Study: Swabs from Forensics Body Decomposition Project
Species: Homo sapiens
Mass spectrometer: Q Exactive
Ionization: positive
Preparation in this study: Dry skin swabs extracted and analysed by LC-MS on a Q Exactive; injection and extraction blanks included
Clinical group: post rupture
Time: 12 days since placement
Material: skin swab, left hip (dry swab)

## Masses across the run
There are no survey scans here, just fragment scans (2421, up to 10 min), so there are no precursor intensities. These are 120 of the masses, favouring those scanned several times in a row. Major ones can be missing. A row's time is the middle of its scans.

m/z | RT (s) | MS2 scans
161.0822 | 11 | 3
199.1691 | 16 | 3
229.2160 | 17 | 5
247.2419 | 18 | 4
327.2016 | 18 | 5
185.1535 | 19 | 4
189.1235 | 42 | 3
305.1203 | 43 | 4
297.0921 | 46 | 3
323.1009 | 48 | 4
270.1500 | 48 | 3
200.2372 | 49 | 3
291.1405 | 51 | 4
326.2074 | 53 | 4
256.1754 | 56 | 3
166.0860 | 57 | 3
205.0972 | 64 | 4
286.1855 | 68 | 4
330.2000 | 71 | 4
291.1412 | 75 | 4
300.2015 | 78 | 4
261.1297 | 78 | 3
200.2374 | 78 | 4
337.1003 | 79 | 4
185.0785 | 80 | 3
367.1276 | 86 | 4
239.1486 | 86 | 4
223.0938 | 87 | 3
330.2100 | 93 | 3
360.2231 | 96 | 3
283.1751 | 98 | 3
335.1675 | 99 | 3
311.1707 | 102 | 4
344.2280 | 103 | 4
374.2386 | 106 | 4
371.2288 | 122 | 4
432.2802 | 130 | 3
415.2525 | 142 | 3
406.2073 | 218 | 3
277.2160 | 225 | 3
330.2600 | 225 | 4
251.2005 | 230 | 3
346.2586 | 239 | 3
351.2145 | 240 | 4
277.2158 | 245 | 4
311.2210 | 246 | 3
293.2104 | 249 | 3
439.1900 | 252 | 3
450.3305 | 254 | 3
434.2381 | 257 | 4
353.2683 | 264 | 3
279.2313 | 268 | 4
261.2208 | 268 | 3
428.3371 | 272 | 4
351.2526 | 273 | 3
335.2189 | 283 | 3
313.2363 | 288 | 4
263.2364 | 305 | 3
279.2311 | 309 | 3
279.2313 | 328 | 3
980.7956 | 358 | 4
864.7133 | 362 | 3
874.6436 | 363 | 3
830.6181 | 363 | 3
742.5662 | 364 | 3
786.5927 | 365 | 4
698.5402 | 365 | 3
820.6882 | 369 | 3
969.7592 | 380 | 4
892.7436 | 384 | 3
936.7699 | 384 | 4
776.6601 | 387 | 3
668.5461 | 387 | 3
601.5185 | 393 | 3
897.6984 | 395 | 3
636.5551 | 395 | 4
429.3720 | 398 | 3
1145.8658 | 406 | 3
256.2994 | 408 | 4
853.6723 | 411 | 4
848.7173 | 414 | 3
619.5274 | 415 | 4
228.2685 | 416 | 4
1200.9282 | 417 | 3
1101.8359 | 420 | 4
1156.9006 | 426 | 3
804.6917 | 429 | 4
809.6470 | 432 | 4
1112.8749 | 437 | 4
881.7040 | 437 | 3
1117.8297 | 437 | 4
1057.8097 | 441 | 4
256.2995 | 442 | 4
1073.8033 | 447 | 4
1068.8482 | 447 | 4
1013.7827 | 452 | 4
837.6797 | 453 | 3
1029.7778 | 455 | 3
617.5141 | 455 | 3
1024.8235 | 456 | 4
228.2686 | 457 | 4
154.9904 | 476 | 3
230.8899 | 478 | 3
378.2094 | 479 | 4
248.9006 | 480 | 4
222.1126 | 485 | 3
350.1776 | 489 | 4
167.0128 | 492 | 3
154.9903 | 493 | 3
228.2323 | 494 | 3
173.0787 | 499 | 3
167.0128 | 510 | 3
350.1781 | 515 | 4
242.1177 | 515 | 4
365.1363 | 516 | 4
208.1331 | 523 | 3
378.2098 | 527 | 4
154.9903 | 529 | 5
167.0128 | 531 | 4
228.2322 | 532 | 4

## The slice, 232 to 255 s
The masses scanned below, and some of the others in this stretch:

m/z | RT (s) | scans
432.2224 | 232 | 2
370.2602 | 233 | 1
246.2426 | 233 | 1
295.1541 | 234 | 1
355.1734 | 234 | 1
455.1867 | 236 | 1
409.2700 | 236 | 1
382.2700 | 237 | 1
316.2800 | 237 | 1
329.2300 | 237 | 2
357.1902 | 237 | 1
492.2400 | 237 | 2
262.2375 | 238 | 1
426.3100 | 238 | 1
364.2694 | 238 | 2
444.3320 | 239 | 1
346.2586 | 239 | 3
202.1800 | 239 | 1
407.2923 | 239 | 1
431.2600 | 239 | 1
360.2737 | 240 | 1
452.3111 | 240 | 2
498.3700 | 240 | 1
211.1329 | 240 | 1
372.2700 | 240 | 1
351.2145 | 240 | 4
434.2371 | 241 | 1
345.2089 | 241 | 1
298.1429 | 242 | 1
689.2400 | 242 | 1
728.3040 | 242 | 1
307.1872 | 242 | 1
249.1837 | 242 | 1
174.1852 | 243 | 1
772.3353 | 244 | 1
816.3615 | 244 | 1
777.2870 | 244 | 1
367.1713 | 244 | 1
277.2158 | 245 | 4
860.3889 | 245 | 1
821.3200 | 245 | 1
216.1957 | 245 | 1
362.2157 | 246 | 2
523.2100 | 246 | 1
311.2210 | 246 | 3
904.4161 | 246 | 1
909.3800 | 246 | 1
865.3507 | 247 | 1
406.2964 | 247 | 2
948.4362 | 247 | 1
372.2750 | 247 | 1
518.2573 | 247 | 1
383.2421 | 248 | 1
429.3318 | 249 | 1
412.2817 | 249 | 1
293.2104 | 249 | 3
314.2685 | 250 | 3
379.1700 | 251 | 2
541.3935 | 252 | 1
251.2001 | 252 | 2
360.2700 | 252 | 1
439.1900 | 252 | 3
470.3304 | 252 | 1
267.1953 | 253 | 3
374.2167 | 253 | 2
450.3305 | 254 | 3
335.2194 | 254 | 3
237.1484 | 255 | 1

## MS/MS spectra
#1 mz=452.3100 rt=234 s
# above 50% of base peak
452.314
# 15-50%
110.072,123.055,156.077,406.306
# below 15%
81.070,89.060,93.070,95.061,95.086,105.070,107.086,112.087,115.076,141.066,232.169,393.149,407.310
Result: C24H42N3O5+; most likely C24H41N3O5 as [M+H]+. No structure assigned. (p = 0.87). Likely class: Carboxylic acids and derivatives. A better scan would help confirm this.
Candidates for C24H41N3O5 [M+H]+, with the chance of each: O=C(O)CCCCCCCCCCCCCCCCC(=O)NC(Cc1cnc[nH]1)C(=O)O (in silico), p=10% | O=C(CCCCCCCC1OC1CCCCCCCCO)NC(Cc1cnc[nH]1)C(=O)O (in silico), p=3% | other, p=87%
Peak formulas, by exact mass: 452.314 C24H42N3O5+ precursor | 406.306 C23H40N3O3+ | 232.169 C15H22NO+ | 156.077 C6H10N3O2+ | 141.066 C6H9N2O2+ | 123.055 C6H7N2O+ | 115.076 C6H11O2+ | 112.087 C5H10N3+ | 110.072 C5H8N3+ | 107.086 C8H11+ | 105.070 C8H9+ | 95.086 C7H11+ | 95.061 C5H7N2+ | 93.070 C7H9+ | 81.070 C6H9+

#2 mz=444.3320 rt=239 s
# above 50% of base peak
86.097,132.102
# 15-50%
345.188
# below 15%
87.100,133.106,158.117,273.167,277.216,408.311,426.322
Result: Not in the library, but it fragments like 3-hydroxyhexadecanoyl leucine (CCCCCCCCCCCCCC(O)CC(=O)NC(CC(C)C)C(=O)O) offset by +58.0055 = +C2H2O2. Likely C24H45NO6, observed as [M+H]+. The scaffold is a hypothesis.
Peak formulas, by exact mass: 426.322 C24H44NO5+ | 132.102 C6H14NO2+ | 86.097 C5H12N+

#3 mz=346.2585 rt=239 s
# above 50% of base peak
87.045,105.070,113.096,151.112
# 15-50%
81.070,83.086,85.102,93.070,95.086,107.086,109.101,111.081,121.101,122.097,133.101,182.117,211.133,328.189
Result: Best ion formula, uncertain: C18H36NO5+. A better scan would help confirm this. (p = 0.87).
Peak formulas, by exact mass: 182.117 C10H16NO2+ | 151.112 C10H15O+ | 113.096 C7H13O+ | 111.081 C7H11O+ | 109.101 C8H13+ | 107.086 C8H11+ | 105.070 C8H9+ | 95.086 C7H11+ | 93.070 C7H9+ | 87.045 C4H7O2+ | 85.102 C6H13+ | 83.086 C6H11+ | 81.070 C6H9+

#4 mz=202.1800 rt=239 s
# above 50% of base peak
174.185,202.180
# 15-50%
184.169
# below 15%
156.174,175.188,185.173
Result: C11H24NO2+; most likely C11H23NO2 as [M+H]+. No structure assigned. (p = 0.97).
Candidates for C11H23NO2 [M+H]+, with the chance of each: CCCCCCCCN(C=O)CCO (in silico), p=18% | other, p=82%
Peak formulas, by exact mass: 202.180 C11H24NO2+ precursor | 184.169 C11H22NO+ | 174.185 C10H24NO+ | 156.174 C10H22N+

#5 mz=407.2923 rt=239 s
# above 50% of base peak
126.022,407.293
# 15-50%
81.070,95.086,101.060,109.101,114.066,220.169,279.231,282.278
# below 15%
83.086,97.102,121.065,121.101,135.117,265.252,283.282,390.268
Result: Level 4: C20H43N2O4S+.
Peak formulas, by exact mass: 407.293 C20H43N2O4S+ precursor | 390.268 C20H40NO4S+ | 282.278 C18H36NO+ | 279.231 C18H31O2+ | 265.252 C18H33O+ | 220.169 C14H22NO+ | 135.117 C10H15+ | 126.022 C2H8NO3S+ | 121.065 C8H9O+ | 109.101 C8H13+ | 101.060 C5H9O2+ | 97.102 C7H13+ | 95.086 C7H11+ | 83.086 C6H11+ | 81.070 C6H9+

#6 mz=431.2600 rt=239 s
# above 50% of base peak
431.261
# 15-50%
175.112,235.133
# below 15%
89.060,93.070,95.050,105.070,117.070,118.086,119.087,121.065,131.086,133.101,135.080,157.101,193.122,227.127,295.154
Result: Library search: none. No confident formula. Fragments with one fitting formula: 157.101 C12H13+, 131.086 C10H11+, 118.086 C5H12NO2+, 117.070 C9H9+, 105.070 C8H9+, 95.050 C6H7O+, 93.070 C7H9+, 89.060 C4H9O2+. Possible markers: 89.060 (polyethylene glycol unit).

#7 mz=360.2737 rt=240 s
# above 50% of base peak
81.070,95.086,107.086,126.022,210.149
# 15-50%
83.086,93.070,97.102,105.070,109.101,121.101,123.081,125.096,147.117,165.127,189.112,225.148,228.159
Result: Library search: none. No confident formula. Fragments with one fitting formula: 147.117 C11H15+, 109.101 C8H13+, 107.086 C8H11+, 105.070 C8H9+, 97.102 C7H13+, 95.086 C7H11+, 93.070 C7H9+, 83.086 C6H11+, 81.070 C6H9+.

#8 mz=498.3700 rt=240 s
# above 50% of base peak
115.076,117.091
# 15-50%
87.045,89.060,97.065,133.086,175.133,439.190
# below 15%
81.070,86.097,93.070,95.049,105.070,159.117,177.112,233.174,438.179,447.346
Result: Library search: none. No confident formula. Fragments with one fitting formula: 159.117 C12H15+, 115.076 C6H11O2+, 105.070 C8H9+, 97.065 C6H9O+, 95.049 C6H7O+, 93.070 C7H9+, 89.060 C4H9O2+, 87.045 C4H7O2+, 86.097 C5H12N+, 81.070 C6H9+. Possible markers: 89.060 (polyethylene glycol unit).

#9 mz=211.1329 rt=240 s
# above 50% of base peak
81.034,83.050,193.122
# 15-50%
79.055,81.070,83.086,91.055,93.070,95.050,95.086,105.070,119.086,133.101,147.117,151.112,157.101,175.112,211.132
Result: Ion formula C12H19O3+; adduct and structure open. (p = 1.00).
Peak formulas, by exact mass: 211.132 C12H19O3+ precursor | 193.122 C12H17O2+ | 175.112 C12H15O+ | 157.101 C12H13+ | 151.112 C10H15O+ | 147.117 C11H15+ | 119.086 C9H11+ | 105.070 C8H9+ | 95.086 C7H11+ | 95.050 C6H7O+ | 93.070 C7H9+ | 91.055 C7H7+ | 83.086 C6H11+ | 83.050 C5H7O+ | 81.070 C6H9+ | 81.034 C5H5O+ | 79.055 C6H7+

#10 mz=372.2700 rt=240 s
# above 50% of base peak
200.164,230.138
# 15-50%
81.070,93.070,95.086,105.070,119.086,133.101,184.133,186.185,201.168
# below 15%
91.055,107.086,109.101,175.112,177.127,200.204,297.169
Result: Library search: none. No confident formula. Fragments with one fitting formula: 119.086 C9H11+, 109.101 C8H13+, 107.086 C8H11+, 105.070 C8H9+, 95.086 C7H11+, 93.070 C7H9+, 91.055 C7H7+, 81.070 C6H9+.

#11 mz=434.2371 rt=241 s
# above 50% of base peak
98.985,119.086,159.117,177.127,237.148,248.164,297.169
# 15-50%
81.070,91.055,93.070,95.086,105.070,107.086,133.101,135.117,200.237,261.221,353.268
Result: Ion formula C20H36NO9+; adduct and structure open. A better scan would help confirm this. (p = 0.93).
Peak formulas, by exact mass: 297.169 C16H25O5+ | 261.221 C18H29O+ | 237.148 C14H21O3+ | 200.237 C13H30N+ | 177.127 C12H17O+ | 159.117 C12H15+ | 135.117 C10H15+ | 119.086 C9H11+ | 107.086 C8H11+ | 105.070 C8H9+ | 95.086 C7H11+ | 93.070 C7H9+ | 91.055 C7H7+ | 81.070 C6H9+

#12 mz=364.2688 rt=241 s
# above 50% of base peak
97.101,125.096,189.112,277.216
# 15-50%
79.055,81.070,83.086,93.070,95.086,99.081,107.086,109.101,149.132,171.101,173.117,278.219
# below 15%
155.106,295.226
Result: C18H38NO6+; most likely C18H34O6 as [M+NH4]+. No structure assigned. (p = 0.94).
Peak formulas, by exact mass: 189.112 C9H17O4+ | 173.117 C9H17O3+ | 171.101 C9H15O3+ | 155.106 C9H15O2+ | 149.132 C11H17+ | 125.096 C8H13O+ | 109.101 C8H13+ | 107.086 C8H11+ | 99.081 C6H11O+ | 97.101 C7H13+ | 95.086 C7H11+ | 93.070 C7H9+ | 83.086 C6H11+ | 81.070 C6H9+ | 79.055 C6H7+

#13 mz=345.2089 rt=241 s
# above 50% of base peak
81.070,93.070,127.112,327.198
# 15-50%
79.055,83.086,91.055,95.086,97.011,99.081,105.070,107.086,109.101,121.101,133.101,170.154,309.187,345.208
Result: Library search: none. Ranked ion formulas (unconfirmed): C18H33O4S+ 0.85. The first would be C18H32O4S as [M+H]+. Assuming C18H33O4S+: assigned ions: 327.198 C18H31O3S+, 309.187 C18H29O2S+, 127.112 C8H15O+, 109.101 C8H13+, 107.086 C8H11+, 105.070 C8H9+, 99.081 C6H11O+, 97.011 C5H5S+, 95.086 C7H11+, 93.070 C7H9+, 91.055 C7H7+, 83.086 C6H11+, 81.070 C6H9+, 79.055 C6H7+. Precursor loses H2O to 327.198.

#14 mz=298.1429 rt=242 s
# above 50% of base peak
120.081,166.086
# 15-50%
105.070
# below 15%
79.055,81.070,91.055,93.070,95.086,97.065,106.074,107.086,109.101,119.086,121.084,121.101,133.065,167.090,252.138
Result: C18H20NO3+; most likely C18H19NO3 as [M+H]+. No structure assigned. (p = 0.96). Likely class: Carboxylic acids and derivatives.
Peak formulas, by exact mass: 166.086 C9H12NO2+ | 120.081 C8H10N+ | 119.086 C9H11+ | 105.070 C8H9+ | 95.086 C7H11+ | 93.070 C7H9+ | 91.055 C7H7+ | 81.070 C6H9+

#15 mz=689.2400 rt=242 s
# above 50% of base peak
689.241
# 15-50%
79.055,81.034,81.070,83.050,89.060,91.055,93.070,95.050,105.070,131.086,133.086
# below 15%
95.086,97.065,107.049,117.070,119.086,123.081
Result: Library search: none. Ranked ion formulas (unconfirmed): C27H46O18P+ 0.71; C32H42NaO15+ 0.20. The first would be C27H45O18P as [M+H]+. Assuming C27H46O18P+: peaks explained: 131.086 C10H11+, 123.081 C8H11O+, 119.086 C9H11+, 117.070 C9H9+, 107.049 C7H7O+, 105.070 C8H9+, 97.065 C6H9O+, 95.086 C7H11+, 95.050 C6H7O+, 93.070 C7H9+, 91.055 C7H7+, 89.060 C4H9O2+, 83.050 C5H7O+, 81.070 C6H9+, 81.034 C5H5O+, 79.055 C6H7+.

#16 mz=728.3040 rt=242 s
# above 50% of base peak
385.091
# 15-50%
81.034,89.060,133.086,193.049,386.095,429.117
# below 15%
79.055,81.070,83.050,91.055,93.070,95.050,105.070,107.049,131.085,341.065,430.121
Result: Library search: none. Ranked ion formulas (unconfirmed): C41H46NO11+ 0.25. Fragments with one fitting formula: 131.085 C10H11+, 107.049 C7H7O+, 105.070 C8H9+, 95.050 C6H7O+, 93.070 C7H9+, 91.055 C7H7+, 89.060 C4H9O2+, 83.050 C5H7O+, 81.070 C6H9+, 81.034 C5H5O+, 79.055 C6H7+. Possible markers: 89.060 (polyethylene glycol unit).

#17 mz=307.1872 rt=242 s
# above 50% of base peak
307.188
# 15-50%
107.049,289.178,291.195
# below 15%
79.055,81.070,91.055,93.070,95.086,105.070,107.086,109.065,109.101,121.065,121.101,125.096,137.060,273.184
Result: C16H28NaO4+; most likely C16H28O4 as [M+Na]+. No structure assigned. (p = 0.91).
Peak formulas, by exact mass: 307.188 C16H28NaO4+ precursor | 289.178 C16H26NaO3+ | 137.060 C8H9O2+ | 125.096 C8H13O+ | 121.065 C8H9O+ | 109.101 C8H13+ | 109.065 C7H9O+ | 107.086 C8H11+ | 107.049 C7H7O+ | 105.070 C8H9+ | 95.086 C7H11+ | 93.070 C7H9+ | 91.055 C7H7+ | 81.070 C6H9+ | 79.055 C6H7+

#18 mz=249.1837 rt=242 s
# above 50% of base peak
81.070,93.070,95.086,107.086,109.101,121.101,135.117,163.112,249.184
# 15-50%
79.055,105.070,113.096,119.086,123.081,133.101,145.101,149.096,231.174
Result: Ion formula C16H25O2+; adduct and structure open. (p = 1.00).
Peak formulas, by exact mass: 249.184 C16H25O2+ precursor | 231.174 C16H23O+ | 163.112 C11H15O+ | 149.096 C10H13O+ | 145.101 C11H13+ | 135.117 C10H15+ | 123.081 C8H11O+ | 119.086 C9H11+ | 113.096 C7H13O+ | 109.101 C8H13+ | 107.086 C8H11+ | 105.070 C8H9+ | 95.086 C7H11+ | 93.070 C7H9+ | 81.070 C6H9+ | 79.055 C6H7+

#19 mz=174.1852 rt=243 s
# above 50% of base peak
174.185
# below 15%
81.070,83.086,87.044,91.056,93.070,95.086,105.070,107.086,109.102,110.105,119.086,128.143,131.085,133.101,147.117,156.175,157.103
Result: Ion formula C10H24NO+; adduct and structure open. May be an in-source fragment.

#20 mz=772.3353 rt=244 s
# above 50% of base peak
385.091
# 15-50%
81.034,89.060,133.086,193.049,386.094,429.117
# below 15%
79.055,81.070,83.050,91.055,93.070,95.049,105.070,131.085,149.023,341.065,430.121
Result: Best ion formula, uncertain: C36H54NO17+. (p = 0.59).
Candidates for C36H50O17 [M+NH4]+, with the chance of each: O=C(OCCOCCOCCOCCO)c1ccc(C(=O)OCCOCCOC(=O)c2ccc(C(=O)OCCOCCOCCOCCO)cc2)cc1 (in silico), p=10% | other, p=90%
Peak formulas, by exact mass: 385.091 C20H17O8+ | 341.065 C18H13O7+ | 193.049 C10H9O4+ | 149.023 C8H5O3+ | 131.085 C10H11+ | 105.070 C8H9+ | 95.049 C6H7O+ | 93.070 C7H9+ | 91.055 C7H7+ | 89.060 C4H9O2+ | 83.050 C5H7O+ | 81.070 C6H9+ | 81.034 C5H5O+ | 79.055 C6H7+

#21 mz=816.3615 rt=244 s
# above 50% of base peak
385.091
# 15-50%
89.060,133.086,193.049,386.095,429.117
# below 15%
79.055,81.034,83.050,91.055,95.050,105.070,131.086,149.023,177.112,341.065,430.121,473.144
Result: C38H58NO18+; most likely C38H54O18 as [M+NH4]+. No structure assigned. (p = 0.77).
Peak formulas, by exact mass: 429.117 C22H21O9+ | 385.091 C20H17O8+ | 341.065 C18H13O7+ | 193.049 C10H9O4+ | 177.112 C8H17O4+ | 149.023 C8H5O3+ | 131.086 C10H11+ | 105.070 C8H9+ | 95.050 C6H7O+ | 91.055 C7H7+ | 89.060 C4H9O2+ | 83.050 C5H7O+ | 81.034 C5H5O+ | 79.055 C6H7+

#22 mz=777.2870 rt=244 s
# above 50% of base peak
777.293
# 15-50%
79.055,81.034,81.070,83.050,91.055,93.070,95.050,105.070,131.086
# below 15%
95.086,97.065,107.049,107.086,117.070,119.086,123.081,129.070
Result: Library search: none. No confident formula. Fragments with one fitting formula: 131.086 C10H11+, 129.070 C10H9+, 119.086 C9H11+, 117.070 C9H9+, 107.086 C8H11+, 107.049 C7H7O+, 105.070 C8H9+, 97.065 C6H9O+, 95.086 C7H11+, 95.050 C6H7O+, 93.070 C7H9+, 91.055 C7H7+, 83.050 C5H7O+, 81.070 C6H9+, 81.034 C5H5O+, 79.055 C6H7+. Possible markers: 91.055 (benzyl or tropylium).

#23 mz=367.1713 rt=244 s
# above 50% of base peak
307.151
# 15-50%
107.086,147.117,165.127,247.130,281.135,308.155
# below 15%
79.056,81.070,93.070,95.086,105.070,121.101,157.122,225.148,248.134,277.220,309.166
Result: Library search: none. No confident formula. Precursor loses C2H4O2 to 307.151. Fragments with one fitting formula: 147.117 C11H15+, 107.086 C8H11+, 105.070 C8H9+, 95.086 C7H11+, 93.070 C7H9+, 81.070 C6H9+.

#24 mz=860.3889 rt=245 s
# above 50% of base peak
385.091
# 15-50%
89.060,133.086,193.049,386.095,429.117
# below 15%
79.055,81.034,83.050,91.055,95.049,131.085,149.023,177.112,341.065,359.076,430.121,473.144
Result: C40H62NO19+; most likely C40H58O19 as [M+NH4]+. No structure assigned. (p = 0.79).
Peak formulas, by exact mass: 473.144 C24H25O10+ | 429.117 C22H21O9+ | 385.091 C20H17O8+ | 359.076 C18H15O8+ | 341.065 C18H13O7+ | 193.049 C10H9O4+ | 177.112 C8H17O4+ | 149.023 C8H5O3+ | 131.085 C10H11+ | 95.049 C6H7O+ | 91.055 C7H7+ | 89.060 C4H9O2+ | 83.050 C5H7O+ | 81.034 C5H5O+ | 79.055 C6H7+

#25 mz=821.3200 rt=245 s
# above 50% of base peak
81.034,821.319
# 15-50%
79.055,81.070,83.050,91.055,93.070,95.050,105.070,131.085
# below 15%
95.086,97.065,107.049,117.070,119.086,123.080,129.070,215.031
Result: Comes out with scan 21, and together they fit one molecule, C38H54O18, as [M+NH4]+ there and [M+Na]+ here. That would make the ion C38H54NaO18+.
Peak formulas, by exact mass: 821.319 C38H54NaO18+ precursor | 215.031 C10H8NaO4+ | 131.085 C10H11+ | 129.070 C10H9+ | 123.080 C8H11O+ | 119.086 C9H11+ | 117.070 C9H9+ | 107.049 C7H7O+ | 105.070 C8H9+ | 97.065 C6H9O+ | 95.086 C7H11+ | 95.050 C6H7O+ | 93.070 C7H9+ | 91.055 C7H7+ | 83.050 C5H7O+ | 81.070 C6H9+ | 81.034 C5H5O+ | 79.055 C6H7+

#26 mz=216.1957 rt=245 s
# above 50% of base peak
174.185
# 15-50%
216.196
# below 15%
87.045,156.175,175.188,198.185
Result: C12H26NO2+; most likely C12H25NO2 as [M+H]+. No structure assigned. (p = 1.00). Likely class: Carboxylic acids and derivatives.
Candidates for C12H25NO2 [M+H]+, with the chance of each: CCCCCCCCN(CCO)C(C)=O (in silico), p=20% | other, p=80%
Peak formulas, by exact mass: 216.196 C12H26NO2+ precursor | 198.185 C12H24NO+ | 174.185 C10H24NO+ | 156.175 C10H22N+ | 87.045 C4H7O2+

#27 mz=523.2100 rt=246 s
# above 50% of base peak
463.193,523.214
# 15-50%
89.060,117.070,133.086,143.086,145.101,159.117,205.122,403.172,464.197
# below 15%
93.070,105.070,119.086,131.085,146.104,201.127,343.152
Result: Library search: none. No confident formula. Fragments with one fitting formula: 159.117 C12H15+, 145.101 C11H13+, 143.086 C11H11+, 131.085 C10H11+, 119.086 C9H11+, 117.070 C9H9+, 105.070 C8H9+, 93.070 C7H9+, 89.060 C4H9O2+. Possible markers: 89.060 (polyethylene glycol unit).

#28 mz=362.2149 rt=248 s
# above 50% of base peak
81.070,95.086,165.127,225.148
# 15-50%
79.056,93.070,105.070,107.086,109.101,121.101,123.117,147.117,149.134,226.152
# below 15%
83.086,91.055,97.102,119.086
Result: C17H32NO7+; most likely C17H28O7 as [M+NH4]+. No structure assigned. (p = 0.95). Likely class: Carboxylic acids and derivatives.
Peak formulas, by exact mass: 225.148 C13H21O3+ | 165.127 C11H17O+ | 147.117 C11H15+ | 123.117 C9H15+ | 119.086 C9H11+ | 109.101 C8H13+ | 107.086 C8H11+ | 105.070 C8H9+ | 97.102 C7H13+ | 95.086 C7H11+ | 93.070 C7H9+ | 91.055 C7H7+ | 83.086 C6H11+ | 81.070 C6H9+

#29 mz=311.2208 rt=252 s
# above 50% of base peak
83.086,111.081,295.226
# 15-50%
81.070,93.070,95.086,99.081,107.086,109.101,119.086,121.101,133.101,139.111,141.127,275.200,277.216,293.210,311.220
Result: Ion formula C18H31O4+; adduct and structure open. (p = 1.00). Likely class: Fatty Acyls.
Peak formulas, by exact mass: 311.220 C18H31O4+ precursor | 293.210 C18H29O3+ | 275.200 C18H27O2+ | 141.127 C9H17O+ | 139.111 C9H15O+ | 119.086 C9H11+ | 111.081 C7H11O+ | 109.101 C8H13+ | 107.086 C8H11+ | 99.081 C6H11O+ | 95.086 C7H11+ | 93.070 C7H9+ | 83.086 C6H11+ | 81.070 C6H9+

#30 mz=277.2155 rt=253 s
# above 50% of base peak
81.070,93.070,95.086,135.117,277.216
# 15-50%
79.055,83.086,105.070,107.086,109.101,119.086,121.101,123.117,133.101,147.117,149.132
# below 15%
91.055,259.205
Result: Ion formula C18H29O2+; adduct and structure open. (p = 1.00).
Peak formulas, by exact mass: 277.216 C18H29O2+ precursor | 259.205 C18H27O+ | 149.132 C11H17+ | 147.117 C11H15+ | 135.117 C10H15+ | 123.117 C9H15+ | 119.086 C9H11+ | 109.101 C8H13+ | 107.086 C8H11+ | 105.070 C8H9+ | 95.086 C7H11+ | 93.070 C7H9+ | 91.055 C7H7+ | 83.086 C6H11+ | 81.070 C6H9+ | 79.055 C6H7+

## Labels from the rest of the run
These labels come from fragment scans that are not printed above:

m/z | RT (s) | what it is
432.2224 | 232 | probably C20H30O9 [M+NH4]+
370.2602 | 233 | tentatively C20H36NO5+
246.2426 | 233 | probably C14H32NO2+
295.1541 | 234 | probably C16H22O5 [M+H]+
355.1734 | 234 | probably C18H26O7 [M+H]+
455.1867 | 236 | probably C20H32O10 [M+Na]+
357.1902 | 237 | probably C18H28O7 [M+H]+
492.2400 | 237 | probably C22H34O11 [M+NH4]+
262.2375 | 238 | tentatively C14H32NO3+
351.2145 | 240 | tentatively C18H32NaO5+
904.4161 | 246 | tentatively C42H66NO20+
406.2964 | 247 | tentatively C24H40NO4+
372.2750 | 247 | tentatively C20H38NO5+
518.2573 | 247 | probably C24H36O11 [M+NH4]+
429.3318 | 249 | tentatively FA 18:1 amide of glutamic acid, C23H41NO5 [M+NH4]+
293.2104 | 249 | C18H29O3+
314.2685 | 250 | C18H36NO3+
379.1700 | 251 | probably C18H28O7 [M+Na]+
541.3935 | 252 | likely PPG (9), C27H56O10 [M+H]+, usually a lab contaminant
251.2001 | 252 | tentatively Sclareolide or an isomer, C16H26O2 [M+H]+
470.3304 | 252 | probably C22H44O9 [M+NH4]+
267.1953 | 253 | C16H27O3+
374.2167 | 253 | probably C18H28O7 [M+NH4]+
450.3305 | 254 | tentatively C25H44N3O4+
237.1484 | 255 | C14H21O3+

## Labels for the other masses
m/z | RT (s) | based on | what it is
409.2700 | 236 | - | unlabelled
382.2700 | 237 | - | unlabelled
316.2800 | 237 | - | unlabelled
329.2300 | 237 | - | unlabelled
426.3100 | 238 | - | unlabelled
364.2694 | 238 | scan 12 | probably C18H34O6 [M+NH4]+
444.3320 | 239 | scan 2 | probably C24H45NO6 [M+H]+
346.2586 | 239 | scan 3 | tentatively C18H36NO5+
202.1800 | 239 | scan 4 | probably C11H23NO2 [M+H]+
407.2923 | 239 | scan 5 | C20H43N2O4S+
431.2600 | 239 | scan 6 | unlabelled
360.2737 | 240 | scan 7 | unlabelled
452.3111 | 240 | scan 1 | probably C24H41N3O5 [M+H]+
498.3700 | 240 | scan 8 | unlabelled
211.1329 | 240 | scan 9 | C12H19O3+
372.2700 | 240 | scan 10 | unlabelled
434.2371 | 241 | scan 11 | probably C20H36NO9+
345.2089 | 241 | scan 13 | unlabelled
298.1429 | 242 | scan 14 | probably C18H19NO3 [M+H]+
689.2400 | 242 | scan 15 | unlabelled
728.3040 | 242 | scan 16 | unlabelled
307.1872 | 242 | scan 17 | probably C16H28O4 [M+Na]+
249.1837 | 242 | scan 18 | C16H25O2+
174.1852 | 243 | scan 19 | probably C10H24NO+
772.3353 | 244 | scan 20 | tentatively C36H54NO17+
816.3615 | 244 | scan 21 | probably C38H54O18 [M+NH4]+
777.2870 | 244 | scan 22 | unlabelled
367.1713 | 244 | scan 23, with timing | probably [M+Na]+ of the molecule that gives 362.2157 (C17H28O7)
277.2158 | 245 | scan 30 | C18H29O2+
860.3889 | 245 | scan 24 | probably C40H58O19 [M+NH4]+
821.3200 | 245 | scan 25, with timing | probably [M+Na]+ of the molecule that gives 816.3615 (C38H54O18)
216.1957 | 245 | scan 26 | probably C12H25NO2 [M+H]+
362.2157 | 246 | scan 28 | probably C17H28O7 [M+NH4]+
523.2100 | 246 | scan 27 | unlabelled
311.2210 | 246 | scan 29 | C18H31O4+
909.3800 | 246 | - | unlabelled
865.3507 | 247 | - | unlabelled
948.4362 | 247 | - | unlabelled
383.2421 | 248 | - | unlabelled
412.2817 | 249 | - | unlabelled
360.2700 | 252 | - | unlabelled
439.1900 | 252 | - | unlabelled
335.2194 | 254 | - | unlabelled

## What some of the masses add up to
- At 244 s, 2 masses probably come from one molecule, C38H54O18: 816.3615 [M+NH4]+ and 821.3200 [M+Na]+.
- At 246 s, 2 masses probably come from one molecule, C17H28O7: 362.2157 [M+NH4]+ and 367.1713 [M+Na]+.